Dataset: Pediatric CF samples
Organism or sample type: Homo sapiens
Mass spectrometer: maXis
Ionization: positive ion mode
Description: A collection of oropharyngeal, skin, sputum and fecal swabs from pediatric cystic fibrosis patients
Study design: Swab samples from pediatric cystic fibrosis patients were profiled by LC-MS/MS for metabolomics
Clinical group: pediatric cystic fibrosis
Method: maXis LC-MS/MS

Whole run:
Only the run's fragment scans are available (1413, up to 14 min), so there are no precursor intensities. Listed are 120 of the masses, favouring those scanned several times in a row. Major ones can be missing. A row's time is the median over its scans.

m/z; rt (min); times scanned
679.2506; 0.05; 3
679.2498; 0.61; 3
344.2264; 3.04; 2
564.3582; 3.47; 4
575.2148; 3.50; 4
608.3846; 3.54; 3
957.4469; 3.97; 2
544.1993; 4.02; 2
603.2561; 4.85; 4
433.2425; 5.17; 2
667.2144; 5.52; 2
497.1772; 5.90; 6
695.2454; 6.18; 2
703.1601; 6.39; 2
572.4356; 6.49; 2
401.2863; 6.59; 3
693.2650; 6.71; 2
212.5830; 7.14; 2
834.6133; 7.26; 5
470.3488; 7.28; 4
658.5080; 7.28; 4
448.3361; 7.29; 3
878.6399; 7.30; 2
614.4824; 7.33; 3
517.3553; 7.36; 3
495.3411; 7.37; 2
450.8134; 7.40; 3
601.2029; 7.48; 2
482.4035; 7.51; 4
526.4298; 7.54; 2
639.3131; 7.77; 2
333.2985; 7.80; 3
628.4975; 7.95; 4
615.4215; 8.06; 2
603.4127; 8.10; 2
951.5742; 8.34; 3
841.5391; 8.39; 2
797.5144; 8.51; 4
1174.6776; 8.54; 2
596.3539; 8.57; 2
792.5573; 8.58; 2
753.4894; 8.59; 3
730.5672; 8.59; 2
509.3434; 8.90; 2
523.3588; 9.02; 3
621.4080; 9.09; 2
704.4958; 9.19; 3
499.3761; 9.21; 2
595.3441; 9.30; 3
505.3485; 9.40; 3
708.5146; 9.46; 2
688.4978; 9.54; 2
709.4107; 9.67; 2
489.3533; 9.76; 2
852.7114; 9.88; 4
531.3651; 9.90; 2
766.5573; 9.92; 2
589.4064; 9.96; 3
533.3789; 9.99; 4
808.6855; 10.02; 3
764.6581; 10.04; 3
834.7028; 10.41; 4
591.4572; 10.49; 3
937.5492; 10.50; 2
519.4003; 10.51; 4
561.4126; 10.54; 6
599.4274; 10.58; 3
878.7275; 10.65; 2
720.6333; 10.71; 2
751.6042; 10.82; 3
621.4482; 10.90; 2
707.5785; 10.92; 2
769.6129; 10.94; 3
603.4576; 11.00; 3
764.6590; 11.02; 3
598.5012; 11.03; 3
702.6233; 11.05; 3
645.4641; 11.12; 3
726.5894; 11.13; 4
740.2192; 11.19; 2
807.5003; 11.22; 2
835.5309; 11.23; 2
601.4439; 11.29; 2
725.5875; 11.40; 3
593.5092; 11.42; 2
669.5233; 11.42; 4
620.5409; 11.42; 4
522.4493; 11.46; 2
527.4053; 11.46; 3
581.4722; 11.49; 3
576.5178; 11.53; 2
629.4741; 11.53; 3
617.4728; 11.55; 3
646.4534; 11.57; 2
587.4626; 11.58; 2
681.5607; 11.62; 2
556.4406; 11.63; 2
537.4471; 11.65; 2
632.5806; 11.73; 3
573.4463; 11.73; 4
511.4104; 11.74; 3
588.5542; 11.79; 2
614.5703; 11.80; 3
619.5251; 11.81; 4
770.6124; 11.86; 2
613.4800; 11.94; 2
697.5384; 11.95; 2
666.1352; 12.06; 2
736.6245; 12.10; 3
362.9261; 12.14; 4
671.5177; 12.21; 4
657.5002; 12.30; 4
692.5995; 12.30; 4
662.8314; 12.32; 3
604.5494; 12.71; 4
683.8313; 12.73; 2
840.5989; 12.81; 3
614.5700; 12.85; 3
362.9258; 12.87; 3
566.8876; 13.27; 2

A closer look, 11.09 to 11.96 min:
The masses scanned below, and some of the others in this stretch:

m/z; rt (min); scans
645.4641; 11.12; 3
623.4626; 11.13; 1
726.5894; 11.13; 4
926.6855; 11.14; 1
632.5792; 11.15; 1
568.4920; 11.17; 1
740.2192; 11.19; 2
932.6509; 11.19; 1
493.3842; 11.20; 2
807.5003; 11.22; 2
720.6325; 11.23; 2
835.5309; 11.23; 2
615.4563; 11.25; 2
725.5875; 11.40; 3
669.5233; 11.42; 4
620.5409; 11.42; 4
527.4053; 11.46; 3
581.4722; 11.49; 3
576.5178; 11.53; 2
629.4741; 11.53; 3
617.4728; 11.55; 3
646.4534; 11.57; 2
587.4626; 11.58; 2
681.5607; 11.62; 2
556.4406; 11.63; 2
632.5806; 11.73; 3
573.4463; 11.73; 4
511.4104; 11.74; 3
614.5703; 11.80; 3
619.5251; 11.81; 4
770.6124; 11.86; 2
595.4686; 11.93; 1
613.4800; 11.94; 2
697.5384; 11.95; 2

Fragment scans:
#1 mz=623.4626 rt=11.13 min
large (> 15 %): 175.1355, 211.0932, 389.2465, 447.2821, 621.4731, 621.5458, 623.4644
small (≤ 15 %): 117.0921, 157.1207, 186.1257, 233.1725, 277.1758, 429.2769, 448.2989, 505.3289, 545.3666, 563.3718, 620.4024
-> Best ion formula, uncertain: C38H64NaO5+. This ion alone may not settle the call.

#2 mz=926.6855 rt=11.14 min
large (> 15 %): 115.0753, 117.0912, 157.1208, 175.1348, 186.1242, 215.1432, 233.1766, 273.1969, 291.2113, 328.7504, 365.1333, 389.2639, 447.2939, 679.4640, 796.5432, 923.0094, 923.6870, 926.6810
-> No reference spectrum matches. Formula: undetermined. Fragments with one fitting formula: 117.0912 C6H13O2+, 115.0753 C6H11O2+.

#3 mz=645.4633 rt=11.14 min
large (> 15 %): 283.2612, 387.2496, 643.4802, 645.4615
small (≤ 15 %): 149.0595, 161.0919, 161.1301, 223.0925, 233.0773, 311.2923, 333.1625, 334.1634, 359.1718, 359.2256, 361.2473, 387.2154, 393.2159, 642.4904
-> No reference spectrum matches. Formula: undetermined. Fragments with one fitting formula: 161.0919 C6H13N2O3+.

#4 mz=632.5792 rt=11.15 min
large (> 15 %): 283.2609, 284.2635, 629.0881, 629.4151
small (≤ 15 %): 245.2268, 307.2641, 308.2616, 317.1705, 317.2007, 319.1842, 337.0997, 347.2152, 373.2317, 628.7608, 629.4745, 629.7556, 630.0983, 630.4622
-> C37H78NO6+; most likely C37H74O6 as [M+NH4]+. No structure assigned. Class: Fatty Acyls. A better scan would help confirm this.
Peak assignments:
283.2609: C18H35O2+
245.2268: C18H29+
Chance of each structure for C37H74O6 [M+NH4]+:
CCCCCCCCCCCCCCCC(=O)OCCOCCOCCOCCOCCCCCCCCCCCCC, p=45%
something else, p=55%

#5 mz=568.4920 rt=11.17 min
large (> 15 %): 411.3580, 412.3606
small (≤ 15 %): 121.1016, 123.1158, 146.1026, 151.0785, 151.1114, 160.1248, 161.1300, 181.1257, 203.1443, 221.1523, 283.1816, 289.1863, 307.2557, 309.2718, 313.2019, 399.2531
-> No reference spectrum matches. Formula: undetermined. Fragments with one fitting formula: 151.1114 C10H15O+, 123.1158 C9H15+, 121.1016 C9H13+.

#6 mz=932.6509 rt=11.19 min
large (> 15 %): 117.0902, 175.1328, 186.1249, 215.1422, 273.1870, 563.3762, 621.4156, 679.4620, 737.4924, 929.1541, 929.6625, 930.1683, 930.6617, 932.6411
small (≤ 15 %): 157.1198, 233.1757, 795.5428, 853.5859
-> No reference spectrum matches. Formula: undetermined.

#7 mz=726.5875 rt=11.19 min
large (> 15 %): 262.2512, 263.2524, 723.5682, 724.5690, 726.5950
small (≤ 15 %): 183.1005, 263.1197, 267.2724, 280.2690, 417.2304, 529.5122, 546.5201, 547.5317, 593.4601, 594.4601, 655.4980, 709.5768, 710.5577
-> C42H80NO8+; most likely C42H79NO8 as [M+H]+. No structure assigned. Class: Sphingolipids.
Peak assignments:
710.5577: C41H76NO8+ loss of CH4
546.5201: C36H68NO2+ loss of C6H12O6
262.2512: C18H32N+
183.1005: C10H15O3+

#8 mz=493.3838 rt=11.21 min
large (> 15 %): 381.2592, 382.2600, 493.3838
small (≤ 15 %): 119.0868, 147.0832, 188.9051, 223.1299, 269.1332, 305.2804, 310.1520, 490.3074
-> C28H54NaO5+; most likely C28H54O5 as [M+Na]+. No structure assigned. A better scan would help confirm this.
Peak assignments:
493.3838: C28H54NaO5+ precursor
381.2592: C20H38NaO5+ loss of C8H16
223.1299: C11H20NaO3+

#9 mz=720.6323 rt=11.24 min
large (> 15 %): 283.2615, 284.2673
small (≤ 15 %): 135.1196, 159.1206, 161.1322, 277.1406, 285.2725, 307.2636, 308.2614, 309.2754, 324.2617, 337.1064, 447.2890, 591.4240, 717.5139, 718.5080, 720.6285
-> [M+NH4]+ of C41H82O8; a weak lead is CCCCCCCCCCCCCCCC(=O)OCCOCCOCCOCCOCCOCCOCCCCCCCCCCCCC or something close to it.
Peak assignments:
720.6285: C41H86NO8+ precursor
307.2636: C20H35O2+
283.2615: C18H35O2+

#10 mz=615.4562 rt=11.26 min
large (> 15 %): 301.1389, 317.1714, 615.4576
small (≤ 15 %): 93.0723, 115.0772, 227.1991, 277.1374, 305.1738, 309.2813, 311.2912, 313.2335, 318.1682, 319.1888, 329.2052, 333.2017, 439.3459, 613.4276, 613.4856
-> Best ion formula, uncertain: C36H64NaO6+. A better scan would help confirm this.
Peak assignments:
615.4576: C36H64NaO6+ precursor
333.2017: C18H30NaO4+
319.1888: C19H27O4+
317.1714: C17H26NaO4+
313.2335: C16H34NaO4+
305.1738: C18H25O4+
301.1389: C16H22NaO4+
227.1991: C14H27O2+

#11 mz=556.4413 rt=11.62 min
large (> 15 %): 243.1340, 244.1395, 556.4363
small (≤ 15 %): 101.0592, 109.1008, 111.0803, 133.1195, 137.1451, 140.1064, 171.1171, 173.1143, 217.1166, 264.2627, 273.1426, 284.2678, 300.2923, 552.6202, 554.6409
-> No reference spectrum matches. Formula: undetermined. Fragments with one fitting formula: 171.1171 C13H15+, 111.0803 C7H11O+, 109.1008 C8H13+.

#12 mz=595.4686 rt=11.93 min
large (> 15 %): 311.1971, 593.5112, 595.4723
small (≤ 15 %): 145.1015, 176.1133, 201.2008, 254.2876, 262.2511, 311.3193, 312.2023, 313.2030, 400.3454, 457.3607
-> Best ion formula, uncertain: C39H63O4+. This ion alone may not settle the call. Much of the strong signal is not assigned to this ion.

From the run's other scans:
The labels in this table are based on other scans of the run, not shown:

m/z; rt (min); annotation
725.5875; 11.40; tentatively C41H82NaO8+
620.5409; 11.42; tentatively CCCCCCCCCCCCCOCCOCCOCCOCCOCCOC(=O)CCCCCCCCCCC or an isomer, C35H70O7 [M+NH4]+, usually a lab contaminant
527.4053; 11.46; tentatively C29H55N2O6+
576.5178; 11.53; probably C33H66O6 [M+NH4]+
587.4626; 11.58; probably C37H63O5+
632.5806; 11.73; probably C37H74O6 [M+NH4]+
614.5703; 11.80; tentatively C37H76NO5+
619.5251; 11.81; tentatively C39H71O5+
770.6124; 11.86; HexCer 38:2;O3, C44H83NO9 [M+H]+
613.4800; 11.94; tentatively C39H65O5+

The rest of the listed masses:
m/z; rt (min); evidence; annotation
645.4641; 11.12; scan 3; unlabelled
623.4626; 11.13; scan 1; tentatively C38H64NaO5+
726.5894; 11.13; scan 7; probably C42H79NO8 [M+H]+
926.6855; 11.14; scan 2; unlabelled
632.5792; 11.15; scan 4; probably C37H74O6 [M+NH4]+
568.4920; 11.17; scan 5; unlabelled
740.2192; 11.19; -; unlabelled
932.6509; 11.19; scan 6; unlabelled
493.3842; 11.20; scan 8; probably C28H54O5 [M+Na]+
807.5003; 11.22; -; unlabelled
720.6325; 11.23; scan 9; tentatively CCCCCCCCCCCCCCCC(=O)OCCOCCOCCOCCOCCOCCOCCCCCCCCCCCCC or an isomer, C41H82O8 [M+NH4]+, usually a lab contaminant
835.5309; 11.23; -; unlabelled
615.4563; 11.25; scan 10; tentatively C36H64NaO6+
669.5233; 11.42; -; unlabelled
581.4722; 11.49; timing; probably [M+Na]+ of the molecule that gives 576.5178 (C33H66O6)
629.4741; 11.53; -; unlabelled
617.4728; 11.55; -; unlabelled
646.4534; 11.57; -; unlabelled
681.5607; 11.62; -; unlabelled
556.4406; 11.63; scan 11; unlabelled
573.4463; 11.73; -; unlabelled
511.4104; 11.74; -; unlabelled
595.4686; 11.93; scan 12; tentatively C39H63O4+ (the spectrum may be mixed)
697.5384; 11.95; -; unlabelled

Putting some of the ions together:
- At 11.53 min, 2 masses probably come from one molecule, C33H66O6: 576.5178 [M+NH4]+ and 581.4722 [M+Na]+.